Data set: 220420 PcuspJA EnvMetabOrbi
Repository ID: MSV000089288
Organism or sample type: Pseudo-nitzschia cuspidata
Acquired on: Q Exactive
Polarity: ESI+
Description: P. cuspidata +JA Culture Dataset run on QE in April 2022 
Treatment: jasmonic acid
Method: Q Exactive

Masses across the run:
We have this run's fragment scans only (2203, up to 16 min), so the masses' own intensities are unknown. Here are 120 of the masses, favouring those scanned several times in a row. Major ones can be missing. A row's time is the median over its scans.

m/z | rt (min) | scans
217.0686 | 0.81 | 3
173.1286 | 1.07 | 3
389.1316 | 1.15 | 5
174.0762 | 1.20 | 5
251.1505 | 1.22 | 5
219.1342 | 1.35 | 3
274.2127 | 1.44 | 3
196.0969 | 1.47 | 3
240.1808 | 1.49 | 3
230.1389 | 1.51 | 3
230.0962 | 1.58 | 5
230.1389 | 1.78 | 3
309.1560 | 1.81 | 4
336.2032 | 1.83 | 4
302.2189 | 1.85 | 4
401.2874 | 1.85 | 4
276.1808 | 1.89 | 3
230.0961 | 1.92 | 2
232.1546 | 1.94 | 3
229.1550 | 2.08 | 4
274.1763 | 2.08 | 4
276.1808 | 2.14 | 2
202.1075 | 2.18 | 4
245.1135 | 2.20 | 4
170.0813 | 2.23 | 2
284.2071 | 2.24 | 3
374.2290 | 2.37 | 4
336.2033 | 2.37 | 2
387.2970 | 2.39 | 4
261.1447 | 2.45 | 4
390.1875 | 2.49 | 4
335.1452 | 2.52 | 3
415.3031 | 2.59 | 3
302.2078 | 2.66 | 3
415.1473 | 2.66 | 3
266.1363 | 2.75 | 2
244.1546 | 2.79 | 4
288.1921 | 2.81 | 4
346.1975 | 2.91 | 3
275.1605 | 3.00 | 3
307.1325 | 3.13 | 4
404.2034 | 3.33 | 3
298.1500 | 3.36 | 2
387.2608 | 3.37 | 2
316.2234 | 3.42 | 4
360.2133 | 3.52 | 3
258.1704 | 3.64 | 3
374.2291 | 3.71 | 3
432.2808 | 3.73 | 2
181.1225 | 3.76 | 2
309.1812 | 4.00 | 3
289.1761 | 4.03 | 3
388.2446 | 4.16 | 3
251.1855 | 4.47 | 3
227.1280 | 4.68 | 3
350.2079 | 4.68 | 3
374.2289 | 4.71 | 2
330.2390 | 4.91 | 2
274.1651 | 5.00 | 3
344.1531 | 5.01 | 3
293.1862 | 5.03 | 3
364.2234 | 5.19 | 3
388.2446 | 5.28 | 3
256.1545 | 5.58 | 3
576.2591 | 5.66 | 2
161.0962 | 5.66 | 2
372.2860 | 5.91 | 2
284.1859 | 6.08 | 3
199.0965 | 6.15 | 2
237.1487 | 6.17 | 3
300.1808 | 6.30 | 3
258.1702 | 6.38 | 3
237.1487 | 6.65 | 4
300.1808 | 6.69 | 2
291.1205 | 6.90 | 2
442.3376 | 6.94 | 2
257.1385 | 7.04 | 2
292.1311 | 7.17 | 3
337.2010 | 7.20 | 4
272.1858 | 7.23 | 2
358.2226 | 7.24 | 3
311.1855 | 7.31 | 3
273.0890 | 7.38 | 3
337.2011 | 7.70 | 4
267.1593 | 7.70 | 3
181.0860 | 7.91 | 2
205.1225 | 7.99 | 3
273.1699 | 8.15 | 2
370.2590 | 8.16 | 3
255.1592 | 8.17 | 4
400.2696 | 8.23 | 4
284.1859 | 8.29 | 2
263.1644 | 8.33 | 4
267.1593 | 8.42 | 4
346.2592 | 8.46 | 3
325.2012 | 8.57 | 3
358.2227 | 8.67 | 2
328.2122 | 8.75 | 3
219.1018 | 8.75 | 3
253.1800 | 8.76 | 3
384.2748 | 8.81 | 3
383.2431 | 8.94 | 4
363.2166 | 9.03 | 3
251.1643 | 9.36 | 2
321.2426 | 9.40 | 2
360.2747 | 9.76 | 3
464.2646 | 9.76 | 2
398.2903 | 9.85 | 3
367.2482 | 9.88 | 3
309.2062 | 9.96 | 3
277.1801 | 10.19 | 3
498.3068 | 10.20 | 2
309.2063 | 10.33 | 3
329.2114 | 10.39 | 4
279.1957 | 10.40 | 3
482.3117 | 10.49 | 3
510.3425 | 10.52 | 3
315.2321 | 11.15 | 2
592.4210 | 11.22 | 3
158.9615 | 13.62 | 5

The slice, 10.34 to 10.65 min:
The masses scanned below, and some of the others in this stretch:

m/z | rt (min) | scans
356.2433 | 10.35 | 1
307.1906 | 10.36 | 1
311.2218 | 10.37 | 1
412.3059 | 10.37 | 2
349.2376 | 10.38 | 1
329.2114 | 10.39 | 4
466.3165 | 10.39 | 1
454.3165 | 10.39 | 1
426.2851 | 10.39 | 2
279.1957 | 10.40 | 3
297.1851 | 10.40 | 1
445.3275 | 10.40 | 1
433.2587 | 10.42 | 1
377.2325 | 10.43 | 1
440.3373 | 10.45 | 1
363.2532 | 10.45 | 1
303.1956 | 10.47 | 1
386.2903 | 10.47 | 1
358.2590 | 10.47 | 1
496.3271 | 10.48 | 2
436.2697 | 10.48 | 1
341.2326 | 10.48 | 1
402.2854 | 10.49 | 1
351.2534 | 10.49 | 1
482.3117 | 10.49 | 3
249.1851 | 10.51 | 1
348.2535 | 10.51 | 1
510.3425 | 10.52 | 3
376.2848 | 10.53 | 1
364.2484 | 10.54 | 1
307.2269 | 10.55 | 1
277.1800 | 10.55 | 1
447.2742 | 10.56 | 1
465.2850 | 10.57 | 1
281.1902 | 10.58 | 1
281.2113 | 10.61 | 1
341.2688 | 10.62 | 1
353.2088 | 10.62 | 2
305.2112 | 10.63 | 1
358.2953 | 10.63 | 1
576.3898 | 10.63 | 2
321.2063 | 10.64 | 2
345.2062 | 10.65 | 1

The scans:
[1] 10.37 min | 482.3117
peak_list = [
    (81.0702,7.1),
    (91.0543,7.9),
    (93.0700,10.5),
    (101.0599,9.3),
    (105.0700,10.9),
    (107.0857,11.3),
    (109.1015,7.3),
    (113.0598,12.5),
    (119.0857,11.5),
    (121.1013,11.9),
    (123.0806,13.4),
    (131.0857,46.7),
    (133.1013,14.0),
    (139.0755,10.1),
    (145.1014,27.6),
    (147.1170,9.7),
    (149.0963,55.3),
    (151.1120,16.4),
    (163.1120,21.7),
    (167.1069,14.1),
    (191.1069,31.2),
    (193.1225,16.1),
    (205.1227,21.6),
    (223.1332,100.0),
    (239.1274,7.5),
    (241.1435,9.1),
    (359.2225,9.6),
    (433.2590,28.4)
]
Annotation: Likely formula C26H40O7 ([M+NH4]+, ion C26H44NO7+). (p = 0.98) Class: Fatty Acyls.

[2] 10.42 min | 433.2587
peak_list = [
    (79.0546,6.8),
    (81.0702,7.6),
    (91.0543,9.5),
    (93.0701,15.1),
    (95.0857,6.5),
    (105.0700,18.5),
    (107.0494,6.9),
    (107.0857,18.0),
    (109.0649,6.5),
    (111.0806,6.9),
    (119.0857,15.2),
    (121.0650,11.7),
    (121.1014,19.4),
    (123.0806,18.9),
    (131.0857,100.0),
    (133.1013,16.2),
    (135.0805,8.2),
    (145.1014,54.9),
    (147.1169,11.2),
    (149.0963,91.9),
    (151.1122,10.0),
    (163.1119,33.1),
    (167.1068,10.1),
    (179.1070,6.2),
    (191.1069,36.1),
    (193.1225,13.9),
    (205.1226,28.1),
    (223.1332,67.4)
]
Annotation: The ion is C25H37O6+. (p = 1.00)

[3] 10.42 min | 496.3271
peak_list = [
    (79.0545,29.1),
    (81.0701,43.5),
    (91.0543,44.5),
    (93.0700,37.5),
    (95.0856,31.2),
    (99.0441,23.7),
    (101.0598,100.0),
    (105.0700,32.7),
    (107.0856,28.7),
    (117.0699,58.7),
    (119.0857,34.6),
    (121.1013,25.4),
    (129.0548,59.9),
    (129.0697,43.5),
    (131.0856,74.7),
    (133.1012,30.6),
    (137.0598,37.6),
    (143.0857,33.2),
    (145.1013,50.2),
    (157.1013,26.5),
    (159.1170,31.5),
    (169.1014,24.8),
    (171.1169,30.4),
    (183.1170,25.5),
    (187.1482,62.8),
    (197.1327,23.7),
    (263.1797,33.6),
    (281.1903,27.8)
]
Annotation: Assigned product ions: 131.0856 C10H11+, 101.0598 C5H9O2+. Likely formula C27H42O7 ([M+NH4]+, ion C27H46NO7+). (p = 0.96)

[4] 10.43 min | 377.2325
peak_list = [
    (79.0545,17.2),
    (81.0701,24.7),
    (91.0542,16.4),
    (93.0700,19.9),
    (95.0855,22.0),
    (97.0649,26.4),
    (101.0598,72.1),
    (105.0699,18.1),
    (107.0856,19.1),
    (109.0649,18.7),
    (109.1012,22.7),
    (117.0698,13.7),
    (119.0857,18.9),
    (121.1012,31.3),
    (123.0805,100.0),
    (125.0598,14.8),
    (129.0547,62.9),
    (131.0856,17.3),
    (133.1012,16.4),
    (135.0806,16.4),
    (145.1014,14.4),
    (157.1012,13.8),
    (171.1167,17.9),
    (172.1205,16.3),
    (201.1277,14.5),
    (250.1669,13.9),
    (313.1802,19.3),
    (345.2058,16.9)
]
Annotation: The ion is C22H33O5+. (p = 0.99)

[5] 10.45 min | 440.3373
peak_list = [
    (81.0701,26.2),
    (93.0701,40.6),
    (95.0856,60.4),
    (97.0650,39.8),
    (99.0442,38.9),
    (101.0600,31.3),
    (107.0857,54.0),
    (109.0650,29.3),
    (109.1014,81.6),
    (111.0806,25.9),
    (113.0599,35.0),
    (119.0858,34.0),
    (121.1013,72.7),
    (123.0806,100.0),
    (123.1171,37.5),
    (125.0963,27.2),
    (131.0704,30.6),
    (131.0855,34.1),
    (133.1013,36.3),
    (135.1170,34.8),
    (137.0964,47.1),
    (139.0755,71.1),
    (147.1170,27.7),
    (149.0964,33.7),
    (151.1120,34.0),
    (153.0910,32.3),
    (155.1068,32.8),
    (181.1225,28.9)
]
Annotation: Assigned ions: 139.0755 C8H11O2+, 109.1014 C8H13+, 107.0857 C8H11+, 95.0856 C7H11+. Likely formula C25H42O5 ([M+NH4]+, ion C25H46NO5+). (p = 0.98)

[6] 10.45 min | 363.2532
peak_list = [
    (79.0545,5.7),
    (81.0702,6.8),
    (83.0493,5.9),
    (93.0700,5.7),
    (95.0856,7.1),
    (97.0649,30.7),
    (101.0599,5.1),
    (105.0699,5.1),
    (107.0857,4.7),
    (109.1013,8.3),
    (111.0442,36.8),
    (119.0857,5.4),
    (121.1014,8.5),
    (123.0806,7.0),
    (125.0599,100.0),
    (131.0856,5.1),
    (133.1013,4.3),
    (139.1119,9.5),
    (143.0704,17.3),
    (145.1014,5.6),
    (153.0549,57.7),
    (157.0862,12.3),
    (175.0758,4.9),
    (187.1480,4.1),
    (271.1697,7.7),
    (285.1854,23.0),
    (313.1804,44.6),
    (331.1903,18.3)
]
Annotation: Peaks explained: 153.0549 C8H9O3+, 125.0599 C7H9O2+, 111.0442 C6H7O2+. Likely formula C22H34O4 ([M+H]+, ion C22H35O4+). (p = 0.71)

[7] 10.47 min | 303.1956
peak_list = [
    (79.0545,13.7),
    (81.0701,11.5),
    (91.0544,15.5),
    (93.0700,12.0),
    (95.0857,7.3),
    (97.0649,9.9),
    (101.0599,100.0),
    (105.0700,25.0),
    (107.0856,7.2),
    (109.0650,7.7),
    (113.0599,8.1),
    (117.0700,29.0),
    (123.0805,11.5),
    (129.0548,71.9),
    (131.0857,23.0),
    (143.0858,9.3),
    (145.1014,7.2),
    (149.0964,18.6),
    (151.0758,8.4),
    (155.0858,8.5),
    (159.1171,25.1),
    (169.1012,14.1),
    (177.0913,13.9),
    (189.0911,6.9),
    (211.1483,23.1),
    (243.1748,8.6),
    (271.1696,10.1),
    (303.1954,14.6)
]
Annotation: Assigned product ions: 129.0548 C6H9O3+, 101.0599 C5H9O2+. The ion is C19H27O3+. (p = 1.00)

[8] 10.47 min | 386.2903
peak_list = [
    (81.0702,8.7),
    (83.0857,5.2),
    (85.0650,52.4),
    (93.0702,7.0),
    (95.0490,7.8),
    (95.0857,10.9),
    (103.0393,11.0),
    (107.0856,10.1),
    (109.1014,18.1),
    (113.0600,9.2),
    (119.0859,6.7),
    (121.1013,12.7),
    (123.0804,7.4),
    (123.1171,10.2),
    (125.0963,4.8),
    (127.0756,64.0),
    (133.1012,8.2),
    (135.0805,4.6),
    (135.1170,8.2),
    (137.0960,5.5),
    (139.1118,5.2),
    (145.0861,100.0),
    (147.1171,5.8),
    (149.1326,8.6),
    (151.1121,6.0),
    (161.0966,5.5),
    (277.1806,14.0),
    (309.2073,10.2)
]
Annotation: Best ion formula, uncertain: C21H40NO5+. (p = 0.78)

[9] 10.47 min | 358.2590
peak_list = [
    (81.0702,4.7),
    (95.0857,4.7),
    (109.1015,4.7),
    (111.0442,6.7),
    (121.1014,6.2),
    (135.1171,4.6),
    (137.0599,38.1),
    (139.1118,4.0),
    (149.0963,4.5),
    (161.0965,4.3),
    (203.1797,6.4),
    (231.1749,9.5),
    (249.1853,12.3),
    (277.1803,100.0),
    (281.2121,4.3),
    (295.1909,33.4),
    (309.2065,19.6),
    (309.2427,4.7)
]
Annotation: Assigned product ions: 295.1909 C17H27O4+, 277.1803 C17H25O3+, 137.0599 C8H9O2+. [M+NH4]+ of C19H32O5; a weak lead is COC(=O)CCCCCCCCCCC1(OC)OC(=O)C(C)=C1C or something close to it. (p = 0.57)

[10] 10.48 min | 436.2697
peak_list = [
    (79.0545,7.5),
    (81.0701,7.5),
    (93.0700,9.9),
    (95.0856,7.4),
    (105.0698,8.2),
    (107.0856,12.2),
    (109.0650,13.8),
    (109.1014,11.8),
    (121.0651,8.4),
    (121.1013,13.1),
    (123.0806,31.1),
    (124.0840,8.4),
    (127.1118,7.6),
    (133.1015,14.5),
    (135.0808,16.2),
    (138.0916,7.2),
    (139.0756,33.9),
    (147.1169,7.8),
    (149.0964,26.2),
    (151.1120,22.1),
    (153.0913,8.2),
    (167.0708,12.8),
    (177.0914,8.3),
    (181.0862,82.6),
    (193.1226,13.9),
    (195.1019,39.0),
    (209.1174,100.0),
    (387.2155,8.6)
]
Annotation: Likely formula C24H34O6 ([M+NH4]+, ion C24H38NO6+). (p = 0.97)

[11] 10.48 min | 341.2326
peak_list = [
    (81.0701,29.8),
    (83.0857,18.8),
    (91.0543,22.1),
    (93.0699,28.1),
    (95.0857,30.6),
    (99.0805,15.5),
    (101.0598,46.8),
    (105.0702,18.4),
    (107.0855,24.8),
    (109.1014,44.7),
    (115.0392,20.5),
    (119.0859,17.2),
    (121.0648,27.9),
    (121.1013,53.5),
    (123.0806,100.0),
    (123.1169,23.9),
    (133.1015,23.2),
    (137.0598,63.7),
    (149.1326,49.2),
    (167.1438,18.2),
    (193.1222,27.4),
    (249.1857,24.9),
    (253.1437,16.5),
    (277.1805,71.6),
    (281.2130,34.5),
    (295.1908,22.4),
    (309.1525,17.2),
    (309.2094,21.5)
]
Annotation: Elutes with scan 9, and the two masses fit one molecule, C19H32O5, as [M+NH4]+ there and [M+H]+ here. That would make the ion C19H33O5+.

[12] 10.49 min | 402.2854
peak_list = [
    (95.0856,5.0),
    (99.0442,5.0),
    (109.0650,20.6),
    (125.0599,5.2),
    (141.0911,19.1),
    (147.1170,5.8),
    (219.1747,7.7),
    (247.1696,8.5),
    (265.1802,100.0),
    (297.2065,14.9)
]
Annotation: Likely formula C21H36O6 ([M+NH4]+, ion C21H40NO6+). Much of the strong signal is not assigned to this ion.

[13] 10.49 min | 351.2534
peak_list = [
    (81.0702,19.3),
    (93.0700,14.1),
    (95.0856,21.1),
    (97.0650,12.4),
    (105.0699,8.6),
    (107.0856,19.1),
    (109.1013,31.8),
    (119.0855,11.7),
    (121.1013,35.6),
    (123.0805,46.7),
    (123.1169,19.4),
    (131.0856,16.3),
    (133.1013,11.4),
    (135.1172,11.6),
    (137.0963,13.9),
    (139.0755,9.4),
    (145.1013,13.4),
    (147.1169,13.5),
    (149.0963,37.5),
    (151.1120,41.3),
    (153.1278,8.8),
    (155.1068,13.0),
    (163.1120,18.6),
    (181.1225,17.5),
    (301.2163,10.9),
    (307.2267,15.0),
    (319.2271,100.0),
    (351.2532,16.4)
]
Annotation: Likely formula C21H34O4 ([M+H]+, ion C21H35O4+). (p = 0.72)

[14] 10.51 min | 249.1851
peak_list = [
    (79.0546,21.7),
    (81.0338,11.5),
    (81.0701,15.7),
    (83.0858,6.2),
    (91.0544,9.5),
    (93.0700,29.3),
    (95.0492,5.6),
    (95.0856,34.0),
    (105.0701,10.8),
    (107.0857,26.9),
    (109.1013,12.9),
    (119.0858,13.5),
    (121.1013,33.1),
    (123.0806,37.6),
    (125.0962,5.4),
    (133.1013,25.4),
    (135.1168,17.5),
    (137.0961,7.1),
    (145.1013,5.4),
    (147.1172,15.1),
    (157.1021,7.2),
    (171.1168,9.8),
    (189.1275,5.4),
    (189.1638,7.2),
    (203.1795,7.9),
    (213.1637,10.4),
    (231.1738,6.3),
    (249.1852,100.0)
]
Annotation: Fragment formulas: 107.0857 C8H11+, 95.0856 C7H11+, 93.0700 C7H9+. The ion is C16H25O2+. (p = 1.00)

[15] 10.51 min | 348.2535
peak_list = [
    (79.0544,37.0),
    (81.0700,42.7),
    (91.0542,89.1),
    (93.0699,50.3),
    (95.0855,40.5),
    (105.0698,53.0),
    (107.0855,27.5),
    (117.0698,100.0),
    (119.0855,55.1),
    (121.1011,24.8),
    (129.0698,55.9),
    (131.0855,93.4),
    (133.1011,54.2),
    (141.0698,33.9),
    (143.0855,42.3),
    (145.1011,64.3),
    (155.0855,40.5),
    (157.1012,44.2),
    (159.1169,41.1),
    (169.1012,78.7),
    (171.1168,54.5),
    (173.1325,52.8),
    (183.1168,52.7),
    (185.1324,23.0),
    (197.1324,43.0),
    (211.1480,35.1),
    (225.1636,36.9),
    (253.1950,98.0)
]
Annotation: Peaks explained: 253.1950 C19H25+, 131.0855 C10H11+, 117.0698 C9H9+, 91.0542 C7H7+. The ion is C21H34NO3+. (p = 1.00)

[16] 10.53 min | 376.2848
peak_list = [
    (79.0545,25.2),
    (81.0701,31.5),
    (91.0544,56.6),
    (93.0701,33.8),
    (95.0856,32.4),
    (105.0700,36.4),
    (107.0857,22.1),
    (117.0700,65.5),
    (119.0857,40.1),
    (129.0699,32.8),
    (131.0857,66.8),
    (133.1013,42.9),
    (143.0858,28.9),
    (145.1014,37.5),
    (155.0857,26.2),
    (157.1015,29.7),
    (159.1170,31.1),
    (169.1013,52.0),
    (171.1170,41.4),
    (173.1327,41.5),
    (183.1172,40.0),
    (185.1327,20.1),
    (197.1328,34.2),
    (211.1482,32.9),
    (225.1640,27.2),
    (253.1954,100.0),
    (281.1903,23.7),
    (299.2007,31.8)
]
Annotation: The ion is C23H38NO3+. (p = 0.99)

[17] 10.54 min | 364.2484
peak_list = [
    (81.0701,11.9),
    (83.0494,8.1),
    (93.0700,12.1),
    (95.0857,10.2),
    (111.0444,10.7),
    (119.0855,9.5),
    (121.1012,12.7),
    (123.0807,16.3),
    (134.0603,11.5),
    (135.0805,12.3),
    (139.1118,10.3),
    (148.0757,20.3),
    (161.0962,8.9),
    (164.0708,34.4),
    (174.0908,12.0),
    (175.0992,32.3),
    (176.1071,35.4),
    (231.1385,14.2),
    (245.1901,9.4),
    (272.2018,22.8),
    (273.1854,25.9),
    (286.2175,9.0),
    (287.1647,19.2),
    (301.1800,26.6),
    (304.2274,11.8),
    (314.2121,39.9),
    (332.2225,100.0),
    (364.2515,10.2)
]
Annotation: The ion is C21H34NO4+. (p = 0.99)

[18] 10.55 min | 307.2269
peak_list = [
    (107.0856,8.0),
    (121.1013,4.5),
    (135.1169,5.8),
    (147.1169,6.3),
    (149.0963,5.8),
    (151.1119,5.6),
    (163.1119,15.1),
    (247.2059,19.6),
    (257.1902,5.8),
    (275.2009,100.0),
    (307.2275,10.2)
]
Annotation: Fragment formulas: 275.2009 C18H27O2+, 247.2059 C17H27O+, 163.1119 C11H15O+, 107.0856 C8H11+. Likely formula C19H30O3 ([M+H]+, ion C19H31O3+). (p = 0.92)

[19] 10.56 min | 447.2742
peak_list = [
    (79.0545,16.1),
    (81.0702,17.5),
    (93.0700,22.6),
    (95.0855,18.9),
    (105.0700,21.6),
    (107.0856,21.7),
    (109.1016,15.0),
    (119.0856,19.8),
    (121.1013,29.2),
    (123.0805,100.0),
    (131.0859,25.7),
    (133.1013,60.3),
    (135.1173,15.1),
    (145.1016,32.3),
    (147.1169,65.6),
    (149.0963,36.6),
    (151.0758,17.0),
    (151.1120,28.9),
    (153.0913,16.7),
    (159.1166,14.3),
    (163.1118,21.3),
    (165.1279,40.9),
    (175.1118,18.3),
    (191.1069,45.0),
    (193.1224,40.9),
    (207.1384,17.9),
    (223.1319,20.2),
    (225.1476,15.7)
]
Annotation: Appears at about the same time as scan 1, and together they fit one molecule, C26H40O7, as [M+NH4]+ there and [M+H-H2O]+ here. The ion is then C26H39O6+.

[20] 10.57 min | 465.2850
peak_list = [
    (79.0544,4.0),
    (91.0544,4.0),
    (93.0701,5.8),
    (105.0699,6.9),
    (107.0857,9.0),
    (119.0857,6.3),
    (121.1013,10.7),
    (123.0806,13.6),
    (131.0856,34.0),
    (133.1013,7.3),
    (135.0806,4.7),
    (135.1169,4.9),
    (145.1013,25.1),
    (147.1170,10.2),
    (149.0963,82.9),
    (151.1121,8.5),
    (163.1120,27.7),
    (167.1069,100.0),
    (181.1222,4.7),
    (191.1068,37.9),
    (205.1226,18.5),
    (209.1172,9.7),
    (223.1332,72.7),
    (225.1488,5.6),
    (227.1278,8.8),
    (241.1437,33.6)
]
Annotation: This mass peaks at the same time as that of scan 1, and the two masses fit one molecule, C26H40O7, as [M+NH4]+ there and [M+H]+ here. The ion is then C26H41O7+.

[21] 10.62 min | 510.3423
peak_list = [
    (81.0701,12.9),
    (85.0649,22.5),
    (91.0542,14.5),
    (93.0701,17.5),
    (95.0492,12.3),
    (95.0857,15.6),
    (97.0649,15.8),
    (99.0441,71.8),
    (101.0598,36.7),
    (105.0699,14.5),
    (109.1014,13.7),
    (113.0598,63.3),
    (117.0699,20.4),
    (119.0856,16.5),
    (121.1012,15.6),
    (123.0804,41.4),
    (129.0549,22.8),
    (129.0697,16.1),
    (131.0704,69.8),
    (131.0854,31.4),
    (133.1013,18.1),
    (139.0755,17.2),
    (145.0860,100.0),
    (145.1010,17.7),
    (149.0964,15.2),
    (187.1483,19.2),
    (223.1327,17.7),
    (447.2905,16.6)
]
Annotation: Assigned product ions: 145.0860 C7H13O3+, 131.0704 C6H11O3+, 113.0598 C6H9O2+, 99.0441 C5H7O2+. Likely formula C28H44O7 ([M+NH4]+, ion C28H48NO7+). (p = 0.85)

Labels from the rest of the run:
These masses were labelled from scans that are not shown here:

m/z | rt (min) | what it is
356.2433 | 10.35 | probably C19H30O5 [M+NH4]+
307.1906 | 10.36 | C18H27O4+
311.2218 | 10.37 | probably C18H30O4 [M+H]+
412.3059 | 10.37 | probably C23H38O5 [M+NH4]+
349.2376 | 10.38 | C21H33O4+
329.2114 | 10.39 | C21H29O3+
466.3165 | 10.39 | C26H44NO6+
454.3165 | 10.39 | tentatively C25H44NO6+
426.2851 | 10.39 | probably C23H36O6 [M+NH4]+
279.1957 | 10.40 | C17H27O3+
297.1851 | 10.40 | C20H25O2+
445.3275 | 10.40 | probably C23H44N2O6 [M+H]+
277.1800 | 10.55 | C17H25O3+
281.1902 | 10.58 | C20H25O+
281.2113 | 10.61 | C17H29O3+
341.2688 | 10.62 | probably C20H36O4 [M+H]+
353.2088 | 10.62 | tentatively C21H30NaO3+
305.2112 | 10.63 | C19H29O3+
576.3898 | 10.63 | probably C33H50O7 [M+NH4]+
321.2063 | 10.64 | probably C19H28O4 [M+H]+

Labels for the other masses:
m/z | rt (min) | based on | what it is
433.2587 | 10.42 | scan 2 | C25H37O6+
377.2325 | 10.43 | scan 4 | C22H33O5+
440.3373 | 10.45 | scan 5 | probably C25H42O5 [M+NH4]+
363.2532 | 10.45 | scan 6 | probably C22H34O4 [M+H]+
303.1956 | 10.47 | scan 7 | C19H27O3+
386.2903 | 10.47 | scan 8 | tentatively C21H40NO5+
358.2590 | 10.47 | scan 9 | tentatively COC(=O)CCCCCCCCCCC1(OC)OC(=O)C(C)=C1C or an isomer, C19H32O5 [M+NH4]+
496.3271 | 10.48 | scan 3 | probably C27H42O7 [M+NH4]+
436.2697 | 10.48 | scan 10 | probably C24H34O6 [M+NH4]+
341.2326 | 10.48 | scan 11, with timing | probably [M+H]+ of the molecule that gives 358.2590 (tentatively COC(=O)CCCCCCCCCCC1(OC)OC(=O)C(C)=C1C or an isomer)
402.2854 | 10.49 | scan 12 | probably C21H36O6 [M+NH4]+ (the spectrum may be mixed)
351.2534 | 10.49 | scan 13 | probably C21H34O4 [M+H]+
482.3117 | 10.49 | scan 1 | probably C26H40O7 [M+NH4]+
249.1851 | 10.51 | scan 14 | C16H25O2+
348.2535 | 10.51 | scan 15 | C21H34NO3+
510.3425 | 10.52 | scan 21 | probably C28H44O7 [M+NH4]+
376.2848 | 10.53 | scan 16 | C23H38NO3+
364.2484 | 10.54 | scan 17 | C21H34NO4+
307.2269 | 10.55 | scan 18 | probably C19H30O3 [M+H]+
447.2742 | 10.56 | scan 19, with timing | probably [M+H-H2O]+ of the molecule that gives 482.3117 (C26H40O7)
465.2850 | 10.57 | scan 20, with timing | probably [M+H]+ of the molecule that gives 482.3117 (C26H40O7)
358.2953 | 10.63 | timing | probably [M+NH4]+ of the molecule that gives 341.2688 (C20H36O4)
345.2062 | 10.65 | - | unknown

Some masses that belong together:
- At 10.47 min, 2 masses probably come from one molecule, tentatively COC(=O)CCCCCCCCCCC1(OC)OC(=O)C(C)=C1C or an isomer (C19H32O5): 358.2590 [M+NH4]+ and 341.2326 [M+H]+.
- At 10.49 min, 3 masses probably come from one molecule, C26H40O7: 482.3117 [M+NH4]+, 465.2850 [M+H]+ and 447.2742 [M+H-H2O]+.
- At 10.62 min, 2 masses probably come from one molecule, C20H36O4: 341.2688 [M+H]+ and 358.2953 [M+NH4]+.